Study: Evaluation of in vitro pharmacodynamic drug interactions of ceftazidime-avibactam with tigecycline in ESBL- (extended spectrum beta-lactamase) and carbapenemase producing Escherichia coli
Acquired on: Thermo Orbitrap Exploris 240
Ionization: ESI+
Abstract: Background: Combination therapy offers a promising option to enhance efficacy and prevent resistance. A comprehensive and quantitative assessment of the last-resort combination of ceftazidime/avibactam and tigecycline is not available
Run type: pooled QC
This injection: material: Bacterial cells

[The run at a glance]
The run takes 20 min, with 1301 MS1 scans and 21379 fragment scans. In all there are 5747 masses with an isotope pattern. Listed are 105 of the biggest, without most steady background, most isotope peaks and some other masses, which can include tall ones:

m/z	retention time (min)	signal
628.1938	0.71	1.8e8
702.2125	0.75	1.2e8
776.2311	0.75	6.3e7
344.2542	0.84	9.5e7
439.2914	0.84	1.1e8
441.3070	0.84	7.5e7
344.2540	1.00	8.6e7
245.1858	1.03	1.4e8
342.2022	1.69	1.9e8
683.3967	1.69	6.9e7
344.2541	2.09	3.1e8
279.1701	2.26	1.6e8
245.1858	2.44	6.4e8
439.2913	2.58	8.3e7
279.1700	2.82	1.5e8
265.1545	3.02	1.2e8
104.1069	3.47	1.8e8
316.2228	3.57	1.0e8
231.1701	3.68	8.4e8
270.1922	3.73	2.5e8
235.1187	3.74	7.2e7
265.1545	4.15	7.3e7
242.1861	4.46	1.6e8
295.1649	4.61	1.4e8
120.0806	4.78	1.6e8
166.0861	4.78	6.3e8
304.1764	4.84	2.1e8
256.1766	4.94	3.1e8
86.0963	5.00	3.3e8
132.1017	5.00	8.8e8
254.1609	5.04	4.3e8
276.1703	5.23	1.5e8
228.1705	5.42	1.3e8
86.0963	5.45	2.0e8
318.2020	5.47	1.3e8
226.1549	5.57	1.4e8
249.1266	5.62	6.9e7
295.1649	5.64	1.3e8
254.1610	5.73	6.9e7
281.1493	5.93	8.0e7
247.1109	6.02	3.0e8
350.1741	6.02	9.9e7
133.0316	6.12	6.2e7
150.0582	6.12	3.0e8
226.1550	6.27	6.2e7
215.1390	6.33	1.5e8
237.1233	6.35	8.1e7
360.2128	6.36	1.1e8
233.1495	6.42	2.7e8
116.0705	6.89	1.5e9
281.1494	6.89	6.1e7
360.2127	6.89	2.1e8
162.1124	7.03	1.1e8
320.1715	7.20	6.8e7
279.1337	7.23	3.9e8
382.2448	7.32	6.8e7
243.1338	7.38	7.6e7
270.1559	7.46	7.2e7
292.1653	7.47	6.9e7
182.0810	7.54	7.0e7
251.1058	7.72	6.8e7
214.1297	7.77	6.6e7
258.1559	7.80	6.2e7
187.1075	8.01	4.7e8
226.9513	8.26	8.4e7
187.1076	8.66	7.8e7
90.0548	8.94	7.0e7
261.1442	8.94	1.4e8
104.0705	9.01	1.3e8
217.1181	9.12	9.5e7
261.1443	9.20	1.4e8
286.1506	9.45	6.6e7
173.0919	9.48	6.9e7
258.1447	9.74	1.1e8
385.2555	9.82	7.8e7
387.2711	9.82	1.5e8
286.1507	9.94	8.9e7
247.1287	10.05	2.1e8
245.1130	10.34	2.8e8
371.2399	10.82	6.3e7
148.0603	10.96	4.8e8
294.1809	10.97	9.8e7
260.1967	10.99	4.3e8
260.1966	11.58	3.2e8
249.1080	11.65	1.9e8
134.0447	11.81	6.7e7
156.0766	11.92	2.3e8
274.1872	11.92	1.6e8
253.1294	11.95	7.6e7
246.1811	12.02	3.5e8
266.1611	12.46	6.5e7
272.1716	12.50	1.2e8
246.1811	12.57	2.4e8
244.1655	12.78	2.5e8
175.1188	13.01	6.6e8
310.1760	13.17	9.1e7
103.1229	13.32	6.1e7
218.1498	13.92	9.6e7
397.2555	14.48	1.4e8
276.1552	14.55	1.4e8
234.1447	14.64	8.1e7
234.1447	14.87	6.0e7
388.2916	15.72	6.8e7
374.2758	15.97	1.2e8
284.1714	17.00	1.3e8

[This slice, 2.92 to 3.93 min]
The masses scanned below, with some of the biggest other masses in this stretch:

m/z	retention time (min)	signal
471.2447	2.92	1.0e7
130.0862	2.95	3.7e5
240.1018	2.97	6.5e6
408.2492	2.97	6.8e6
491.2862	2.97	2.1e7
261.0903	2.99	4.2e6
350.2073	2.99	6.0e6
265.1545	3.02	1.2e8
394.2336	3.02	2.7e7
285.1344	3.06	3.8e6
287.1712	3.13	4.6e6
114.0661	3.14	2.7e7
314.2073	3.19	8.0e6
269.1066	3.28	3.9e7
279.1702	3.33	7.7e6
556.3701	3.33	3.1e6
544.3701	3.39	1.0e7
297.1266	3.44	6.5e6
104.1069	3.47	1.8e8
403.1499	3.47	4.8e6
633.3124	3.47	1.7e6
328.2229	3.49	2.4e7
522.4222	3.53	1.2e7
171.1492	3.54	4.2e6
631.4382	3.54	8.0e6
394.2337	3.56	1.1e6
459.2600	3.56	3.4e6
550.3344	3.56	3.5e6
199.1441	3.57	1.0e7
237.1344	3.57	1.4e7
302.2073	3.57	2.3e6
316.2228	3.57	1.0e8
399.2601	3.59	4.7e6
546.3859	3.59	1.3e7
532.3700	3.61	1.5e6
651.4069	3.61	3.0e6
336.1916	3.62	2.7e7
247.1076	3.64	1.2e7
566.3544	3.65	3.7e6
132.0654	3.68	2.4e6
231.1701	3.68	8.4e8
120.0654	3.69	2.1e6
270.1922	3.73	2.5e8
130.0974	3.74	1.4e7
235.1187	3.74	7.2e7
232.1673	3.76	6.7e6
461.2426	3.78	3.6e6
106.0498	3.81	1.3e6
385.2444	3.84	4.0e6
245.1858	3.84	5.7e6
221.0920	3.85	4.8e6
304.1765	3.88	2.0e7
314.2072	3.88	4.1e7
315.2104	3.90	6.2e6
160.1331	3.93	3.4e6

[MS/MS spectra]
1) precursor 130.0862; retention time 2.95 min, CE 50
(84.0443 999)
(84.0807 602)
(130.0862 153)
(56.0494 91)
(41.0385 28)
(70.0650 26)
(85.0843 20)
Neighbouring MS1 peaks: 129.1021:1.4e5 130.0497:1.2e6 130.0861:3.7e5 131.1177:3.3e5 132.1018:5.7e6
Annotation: [M+H]+ of C6H11NO2; best candidate, uncertain: Pipecolic acid, O=C(O)C1CCCCN1. (p = 0.70) Class: Carboxylic acids and derivatives. The spectrum may be mixed.
Ranked candidates for C6H11NO2 [M+H]+:
- 70% Pipecolic acid, O=C(O)C1CCCCN1
- 30% other
Peaks:
- m/z 130.0862 precursor
- m/z 84.0807 C5H10N+ (CH2O2 lost)
- m/z 84.0443 C4H6NO+ (C2H6O lost)
- m/z 56.0494 C3H6N+ (C3H6O2 lost)

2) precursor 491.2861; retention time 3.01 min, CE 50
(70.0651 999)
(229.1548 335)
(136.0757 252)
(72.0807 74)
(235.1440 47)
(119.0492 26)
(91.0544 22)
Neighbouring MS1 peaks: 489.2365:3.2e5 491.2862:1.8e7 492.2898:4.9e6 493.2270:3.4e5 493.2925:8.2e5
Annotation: Best ion formula, uncertain: C25H39N4O6+. (p = 0.89).
Peaks:
- m/z 235.1440 C13H19N2O2+
- m/z 229.1548 C11H21N2O3+
- m/z 136.0757 C8H10NO+
- m/z 72.0807 C4H10N+
- m/z 70.0651 C4H8N+

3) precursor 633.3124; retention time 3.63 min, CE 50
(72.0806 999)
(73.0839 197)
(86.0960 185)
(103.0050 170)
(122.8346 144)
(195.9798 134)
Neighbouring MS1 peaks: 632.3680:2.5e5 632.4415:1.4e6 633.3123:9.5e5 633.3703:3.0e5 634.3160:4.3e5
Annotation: By mass alone: 86.0960 C5H12N+, 72.0806 C4H10N+.

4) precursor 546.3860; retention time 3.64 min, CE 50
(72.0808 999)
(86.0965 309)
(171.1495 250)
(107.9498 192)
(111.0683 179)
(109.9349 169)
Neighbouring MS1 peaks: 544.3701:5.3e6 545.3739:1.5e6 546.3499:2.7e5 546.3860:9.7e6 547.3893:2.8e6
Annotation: By mass alone: 171.1495 C9H19N2O+, 86.0965 C5H12N+, 72.0808 C4H10N+.

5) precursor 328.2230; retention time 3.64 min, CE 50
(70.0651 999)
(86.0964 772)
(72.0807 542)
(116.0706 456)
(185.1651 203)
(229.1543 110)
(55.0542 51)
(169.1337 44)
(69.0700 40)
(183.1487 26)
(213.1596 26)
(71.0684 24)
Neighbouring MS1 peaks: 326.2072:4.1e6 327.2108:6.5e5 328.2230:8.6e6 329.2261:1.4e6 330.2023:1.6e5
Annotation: Ion C16H30N3O4+, likely [M+H]+ of C16H29N3O4; structure open. (p = 0.98). Class: Carboxylic acids and derivatives.
Ranked candidates for C16H29N3O4 [M+H]+:
- 14% Ile-Val-Pro, CCC(C)C(N)C(=O)NC(C(=O)N1CCCC1C(=O)O)C(C)C
- 6% Leu-Val-Pro, CC(C)CC(N)C(=O)NC(C(=O)N1CCCC1C(=O)O)C(C)C
- 6% Val-Ile-Pro, CCC(C)C(NC(=O)C(N)C(C)C)C(=O)N1CCCC1C(=O)O
- 74% other
Peaks:
- m/z 229.1543 C11H21N2O3+ (C5H9NO lost)
- m/z 185.1651 C10H21N2O+
- m/z 169.1337 C9H17N2O+
- m/z 116.0706 C5H10NO2+
- m/z 86.0964 C5H12N+
- m/z 72.0807 C4H10N+
- m/z 70.0651 C4H8N+
- m/z 55.0542 C4H7+

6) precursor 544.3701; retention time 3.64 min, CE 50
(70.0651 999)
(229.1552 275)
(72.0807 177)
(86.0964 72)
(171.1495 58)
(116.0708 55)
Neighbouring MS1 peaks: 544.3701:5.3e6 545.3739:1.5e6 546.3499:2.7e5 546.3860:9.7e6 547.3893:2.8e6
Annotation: Ranked ion formulas (unconfirmed): C26H50N5O7+, score 0.16. By mass alone: 171.1495 C9H19N2O+, 116.0708 C5H10NO2+, 86.0964 C5H12N+, 72.0807 C4H10N+, 70.0651 C4H8N+.

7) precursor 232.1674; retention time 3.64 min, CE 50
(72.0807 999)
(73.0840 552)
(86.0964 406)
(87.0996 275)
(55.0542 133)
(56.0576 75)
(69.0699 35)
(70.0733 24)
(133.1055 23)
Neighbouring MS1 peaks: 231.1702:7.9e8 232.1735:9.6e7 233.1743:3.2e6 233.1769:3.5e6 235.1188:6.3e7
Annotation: By mass alone: 86.0964 C5H12N+, 72.0807 C4H10N+, 55.0542 C4H7+. The spectrum may be mixed.

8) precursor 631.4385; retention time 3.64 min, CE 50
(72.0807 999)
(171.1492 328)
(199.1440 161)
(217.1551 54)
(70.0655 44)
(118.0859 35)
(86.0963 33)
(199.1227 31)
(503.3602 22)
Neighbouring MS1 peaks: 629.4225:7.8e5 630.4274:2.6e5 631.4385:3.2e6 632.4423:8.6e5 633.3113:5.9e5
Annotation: Best ion formula, uncertain: C30H59N6O8+. (p = 0.88). Class: Polypeptides.
Peaks:
- m/z 217.1551 C10H21N2O3+
- m/z 199.1440 C10H19N2O2+
- m/z 171.1492 C9H19N2O+
- m/z 72.0807 C4H10N+
- m/z 70.0655 C4H8N+

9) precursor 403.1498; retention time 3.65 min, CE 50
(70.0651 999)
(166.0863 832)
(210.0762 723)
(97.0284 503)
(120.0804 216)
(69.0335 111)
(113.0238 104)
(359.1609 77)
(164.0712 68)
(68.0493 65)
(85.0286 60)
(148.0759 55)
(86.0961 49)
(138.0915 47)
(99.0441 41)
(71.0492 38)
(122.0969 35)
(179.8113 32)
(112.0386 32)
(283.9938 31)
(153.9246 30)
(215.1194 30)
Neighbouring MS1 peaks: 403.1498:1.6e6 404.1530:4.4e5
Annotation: Best ion formula, uncertain: C20H23N2O7+. (p = 0.74). Class: Carboxylic acids and derivatives.
Peaks:
- m/z 359.1609 C19H23N2O5+ (CO2 lost)
- m/z 210.0762 C10H12NO4+
- m/z 166.0863 C9H12NO2+
- m/z 164.0712 C9H10NO2+
- m/z 148.0759 C9H10NO+
- m/z 138.0915 C8H12NO+
- m/z 120.0804 C8H10N+
- m/z 113.0238 C5H5O3+
- m/z 99.0441 C5H7O2+
- m/z 97.0284 C5H5O2+
- m/z 86.0961 C5H12N+
- m/z 85.0286 C4H5O2+
- m/z 70.0651 C4H8N+
- m/z 69.0335 C4H5O+
- m/z 68.0493 C4H6N+

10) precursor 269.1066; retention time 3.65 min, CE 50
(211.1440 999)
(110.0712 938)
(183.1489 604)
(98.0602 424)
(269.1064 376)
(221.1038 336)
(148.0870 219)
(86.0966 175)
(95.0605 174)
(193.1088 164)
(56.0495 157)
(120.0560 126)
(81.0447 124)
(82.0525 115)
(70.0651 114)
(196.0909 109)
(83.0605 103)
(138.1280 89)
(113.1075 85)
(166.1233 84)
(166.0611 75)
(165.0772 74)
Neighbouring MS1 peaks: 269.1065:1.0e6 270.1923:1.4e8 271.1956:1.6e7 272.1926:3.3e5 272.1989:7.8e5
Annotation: Ion C11H17N4O2S+, likely [M+H]+ of C11H16N4O2S; structure open. (p = 0.83).
Ranked candidates:
- 17% CSCCC1NC(=O)C(Cc2cnc[nH]2)NC1=O as [M+H]+ (in silico)
- 8% methionylhistidine, CSCCC(N)C(=O)NC(Cc1cnc[nH]1)C(=O)O as [M+H-H2O]+
- 75% other
Peaks:
- m/z 269.1064 precursor
- m/z 221.1038 C10H13N4O2+ (CH4S lost)
- m/z 196.0909 C9H14N3S+ (C2H3NO2 lost)
- m/z 193.1088 C9H13N4O+ (C2H4OS lost)
- m/z 166.1233 C10H16NO+
- m/z 166.0611 C7H8N3O2+
- m/z 165.0772 C7H9N4O+
- m/z 148.0870 C8H10N3+
- m/z 138.1280 C9H16N+
- m/z 120.0560 C6H6N3+
- m/z 113.1075 C6H13N2+
- m/z 110.0712 C5H8N3+
- m/z 98.0602 C5H8NO+
- m/z 95.0605 C5H7N2+
- m/z 86.0966 C5H12N+
- m/z 83.0605 C4H7N2+
- m/z 81.0447 C4H5N2+
- m/z 70.0651 C4H8N+
- m/z 56.0495 C3H6N+

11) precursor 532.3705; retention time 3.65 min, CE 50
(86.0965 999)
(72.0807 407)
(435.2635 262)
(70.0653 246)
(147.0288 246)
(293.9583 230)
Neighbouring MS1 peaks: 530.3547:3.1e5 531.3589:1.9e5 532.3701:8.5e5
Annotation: By mass alone: 147.0288 C5H7O5+, 86.0965 C5H12N+, 72.0807 C4H10N+, 70.0653 C4H8N+.

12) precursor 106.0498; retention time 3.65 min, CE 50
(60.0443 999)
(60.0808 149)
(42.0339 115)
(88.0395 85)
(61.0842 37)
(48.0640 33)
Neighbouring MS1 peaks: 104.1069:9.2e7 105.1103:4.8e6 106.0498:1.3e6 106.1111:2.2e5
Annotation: Tentatively SERINE, NC(CO)C(=O)O or a related isomer (C3H7NO3, [M+H]+). (p = 0.52). Class: Carboxylic acids and derivatives.
Ranked candidates for C3H7NO3 [M+H]+:
- 42% SERINE, NC(CO)C(=O)O
- 58% other
Peaks:
- m/z 88.0395 C3H6NO2+ (H2O lost)
- m/z 60.0443 C2H6NO+ (CH2O2 lost)
- m/z 42.0339 C2H4N+ (CH2O2 + H2O lost)

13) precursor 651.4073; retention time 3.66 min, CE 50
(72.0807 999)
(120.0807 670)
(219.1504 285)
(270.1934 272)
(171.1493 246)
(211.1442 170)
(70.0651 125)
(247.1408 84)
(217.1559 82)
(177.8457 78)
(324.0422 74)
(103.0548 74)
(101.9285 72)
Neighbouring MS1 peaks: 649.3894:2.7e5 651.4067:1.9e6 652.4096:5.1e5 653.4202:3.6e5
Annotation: Ion C32H55N6O8+, likely [2M+H]+ of C16H27N3O4; structure open. This ion alone may not settle the call. (p = 0.85).
Peaks:
- m/z 247.1408 C9H19N4O4+
- m/z 211.1442 C11H19N2O2+
- m/z 171.1493 C9H19N2O+
- m/z 120.0807 C8H10N+
- m/z 103.0548 C8H7+
- m/z 72.0807 C4H10N+
- m/z 70.0651 C4H8N+

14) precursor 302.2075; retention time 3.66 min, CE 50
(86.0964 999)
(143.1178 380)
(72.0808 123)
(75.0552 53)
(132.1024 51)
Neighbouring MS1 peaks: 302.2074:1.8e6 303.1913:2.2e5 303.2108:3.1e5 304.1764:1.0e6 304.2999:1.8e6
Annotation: Tentatively Gly-Ile-Ile, CCC(C)C(NC(=O)C(NC(=O)CN)C(C)CC)C(=O)O or a related isomer (C14H27N3O4, [M+H]+). (p = 0.51). Class: Carboxylic acids and derivatives.
Ranked candidates for C14H27N3O4 [M+H]+:
- 39% Gly-Ile-Ile, CCC(C)C(NC(=O)C(NC(=O)CN)C(C)CC)C(=O)O
- 8% Gly-Leu-Ile, CCC(C)C(NC(=O)C(CC(C)C)NC(=O)CN)C(=O)O
- 8% Leu-Gly-Ile, CCC(C)C(NC(=O)CNC(=O)C(N)CC(C)C)C(=O)O
- 7% Ile-Gly-Ile, CCC(C)C(N)C(=O)NCC(=O)NC(C(=O)O)C(C)CC
- 6% CC(C)CC(N)C(=O)NCC(=O)NC(CC(C)C)C(=O)O
- 32% other
Peaks:
- m/z 143.1178 C7H15N2O+
- m/z 132.1024 C6H14NO2+
- m/z 86.0964 C5H12N+
- m/z 75.0552 C2H7N2O+
- m/z 72.0808 C4H10N+

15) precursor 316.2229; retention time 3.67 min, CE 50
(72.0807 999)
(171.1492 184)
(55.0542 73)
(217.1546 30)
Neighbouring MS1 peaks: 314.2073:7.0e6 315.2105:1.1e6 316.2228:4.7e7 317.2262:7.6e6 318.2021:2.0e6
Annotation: [M+H]+ of C15H29N3O4; probably CC(C)C(N)C(=O)NC(C(=O)NC(C(=O)O)C(C)C)C(C)C or a near isomer. (p = 0.77). Class: Polypeptides.
Peaks:
- m/z 171.1492 C9H19N2O+
- m/z 72.0807 C4H10N+
- m/z 55.0542 C4H7+

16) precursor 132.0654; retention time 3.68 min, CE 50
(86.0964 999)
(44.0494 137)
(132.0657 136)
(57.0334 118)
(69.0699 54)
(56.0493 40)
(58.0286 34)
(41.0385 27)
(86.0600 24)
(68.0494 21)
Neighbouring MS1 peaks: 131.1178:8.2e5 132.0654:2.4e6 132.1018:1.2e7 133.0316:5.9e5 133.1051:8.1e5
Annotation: The ion is C5H10NO3+. Some main peaks are unassigned, so the spectrum may be mixed. The spectrum may be mixed.

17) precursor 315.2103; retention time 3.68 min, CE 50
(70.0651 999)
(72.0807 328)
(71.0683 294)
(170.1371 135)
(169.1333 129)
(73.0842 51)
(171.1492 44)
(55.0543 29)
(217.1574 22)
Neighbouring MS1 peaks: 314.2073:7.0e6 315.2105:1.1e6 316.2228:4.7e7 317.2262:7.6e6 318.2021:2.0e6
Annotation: Tentatively Pro-Val-Val, CC(C)C(NC(=O)C(NC(=O)C1CCCN1)C(C)C)C(=O)O or a related isomer (C15H27N3O4, [M+H]+). The selected precursor is its M+1 isotope peak. (p = 0.61)

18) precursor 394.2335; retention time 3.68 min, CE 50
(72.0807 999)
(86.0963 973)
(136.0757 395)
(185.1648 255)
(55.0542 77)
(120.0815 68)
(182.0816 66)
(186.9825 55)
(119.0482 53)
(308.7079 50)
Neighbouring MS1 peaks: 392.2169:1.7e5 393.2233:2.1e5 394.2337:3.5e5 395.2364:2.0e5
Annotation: By mass alone: 136.0757 C8H10NO+, 86.0963 C5H12N+, 72.0807 C4H10N+, 55.0542 C4H7+.

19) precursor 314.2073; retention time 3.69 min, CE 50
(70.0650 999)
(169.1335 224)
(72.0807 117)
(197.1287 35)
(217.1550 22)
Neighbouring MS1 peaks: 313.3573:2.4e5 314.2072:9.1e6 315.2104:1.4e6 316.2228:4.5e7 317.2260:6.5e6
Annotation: Tentatively Pro-Val-Val, CC(C)C(NC(=O)C(NC(=O)C1CCCN1)C(C)C)C(=O)O or a related isomer (C15H27N3O4, [M+H]+). (p = 0.67).
Peaks:
- m/z 169.1335 C9H17N2O+
- m/z 72.0807 C4H10N+
- m/z 70.0650 C4H8N+

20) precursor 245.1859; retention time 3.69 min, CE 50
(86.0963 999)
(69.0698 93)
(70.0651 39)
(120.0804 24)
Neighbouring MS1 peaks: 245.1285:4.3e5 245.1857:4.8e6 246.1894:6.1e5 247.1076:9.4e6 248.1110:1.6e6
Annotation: Tentatively H-Leu-Ile-OH, CCC(C)C(NC(=O)C(N)CC(C)C)C(=O)O or a related isomer (C12H24N2O3, [M+H]+). (p = 0.58). Class: Carboxylic acids and derivatives.
Peaks:
- m/z 86.0963 C5H12N+
- m/z 69.0698 C5H9+

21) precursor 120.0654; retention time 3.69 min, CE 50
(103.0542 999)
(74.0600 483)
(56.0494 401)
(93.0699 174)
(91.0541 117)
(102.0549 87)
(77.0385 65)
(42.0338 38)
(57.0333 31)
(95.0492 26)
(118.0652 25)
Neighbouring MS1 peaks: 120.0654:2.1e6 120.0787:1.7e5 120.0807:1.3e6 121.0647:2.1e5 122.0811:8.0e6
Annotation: The ion is C4H10NO3+.

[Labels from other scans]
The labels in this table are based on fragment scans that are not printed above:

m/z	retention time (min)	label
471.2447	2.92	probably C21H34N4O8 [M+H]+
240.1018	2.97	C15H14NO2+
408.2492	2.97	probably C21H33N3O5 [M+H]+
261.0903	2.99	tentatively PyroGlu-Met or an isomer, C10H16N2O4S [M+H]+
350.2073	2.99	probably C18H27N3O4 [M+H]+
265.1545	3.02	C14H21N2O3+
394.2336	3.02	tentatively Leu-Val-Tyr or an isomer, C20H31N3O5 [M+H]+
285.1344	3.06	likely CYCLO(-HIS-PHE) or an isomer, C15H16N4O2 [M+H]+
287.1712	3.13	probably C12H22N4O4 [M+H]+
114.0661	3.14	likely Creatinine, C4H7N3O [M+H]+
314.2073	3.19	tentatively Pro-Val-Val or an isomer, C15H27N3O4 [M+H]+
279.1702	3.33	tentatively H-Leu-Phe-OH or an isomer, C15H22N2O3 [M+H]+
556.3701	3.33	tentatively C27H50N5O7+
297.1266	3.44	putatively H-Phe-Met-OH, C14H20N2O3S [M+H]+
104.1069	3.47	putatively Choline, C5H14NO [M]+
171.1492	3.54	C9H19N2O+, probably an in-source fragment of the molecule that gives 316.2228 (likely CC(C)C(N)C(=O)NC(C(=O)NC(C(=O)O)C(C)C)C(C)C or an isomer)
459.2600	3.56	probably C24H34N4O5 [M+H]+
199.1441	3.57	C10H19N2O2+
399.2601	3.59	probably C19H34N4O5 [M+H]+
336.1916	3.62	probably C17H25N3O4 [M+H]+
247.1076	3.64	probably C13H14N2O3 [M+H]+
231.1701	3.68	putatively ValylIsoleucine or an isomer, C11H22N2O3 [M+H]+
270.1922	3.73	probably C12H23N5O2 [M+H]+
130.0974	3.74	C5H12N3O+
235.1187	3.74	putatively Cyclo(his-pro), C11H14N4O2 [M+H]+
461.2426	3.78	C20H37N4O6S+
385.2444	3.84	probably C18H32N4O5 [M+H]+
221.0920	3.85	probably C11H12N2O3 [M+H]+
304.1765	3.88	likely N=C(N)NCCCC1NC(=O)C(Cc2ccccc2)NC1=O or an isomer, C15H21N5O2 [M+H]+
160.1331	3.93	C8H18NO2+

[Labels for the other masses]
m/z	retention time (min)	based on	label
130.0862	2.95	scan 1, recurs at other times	tentatively Pipecolic acid, C6H11NO2 [M+H]+ (the spectrum may be mixed) (perhaps background, or a peak's tail)
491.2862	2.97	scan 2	tentatively C25H39N4O6+
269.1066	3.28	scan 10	probably C11H16N4O2S [M+H]+
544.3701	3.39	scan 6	unassigned
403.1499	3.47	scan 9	tentatively C20H23N2O7+
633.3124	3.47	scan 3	unassigned
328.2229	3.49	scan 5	probably C16H29N3O4 [M+H]+
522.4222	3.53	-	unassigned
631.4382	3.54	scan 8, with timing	probably [2M+H]+ of the molecule that gives 316.2228 (likely CC(C)C(N)C(=O)NC(C(=O)NC(C(=O)O)C(C)C)C(C)C or an isomer)
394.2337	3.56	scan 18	unassigned
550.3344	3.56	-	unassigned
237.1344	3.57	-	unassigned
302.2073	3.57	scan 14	tentatively Gly-Ile-Ile or an isomer, C14H27N3O4 [M+H]+
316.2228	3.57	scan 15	likely CC(C)C(N)C(=O)NC(C(=O)NC(C(=O)O)C(C)C)C(C)C or an isomer, C15H29N3O4 [M+H]+
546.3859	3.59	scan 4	unassigned
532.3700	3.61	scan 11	unassigned
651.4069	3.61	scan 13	probably C16H27N3O4 [2M+H]+
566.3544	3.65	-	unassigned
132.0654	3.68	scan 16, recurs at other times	probably C5H10NO3+ (the spectrum may be mixed) (perhaps background, or a peak's tail)
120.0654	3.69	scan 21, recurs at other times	probably C4H10NO3+ (perhaps background, or a peak's tail)
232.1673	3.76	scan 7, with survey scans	probably an isotope peak of 231.1701
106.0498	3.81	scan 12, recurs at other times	tentatively SERINE or an isomer, C3H7NO3 [M+H]+ (perhaps background, or a peak's tail)
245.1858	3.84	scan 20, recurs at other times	tentatively H-Leu-Ile-OH or an isomer, C12H24N2O3 [M+H]+ (perhaps background, or a peak's tail)
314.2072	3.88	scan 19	tentatively Pro-Val-Val or an isomer, C15H27N3O4 [M+H]+
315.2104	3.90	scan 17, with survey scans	probably an isotope peak of 314.2072

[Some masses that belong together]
- At 3.57 min, 3 masses probably come from one molecule, likely CC(C)C(N)C(=O)NC(C(=O)NC(C(=O)O)C(C)C)C(C)C or an isomer (C15H29N3O4): 316.2228 [M+H]+, 631.4382 [2M+H]+ and 171.1492 fragment.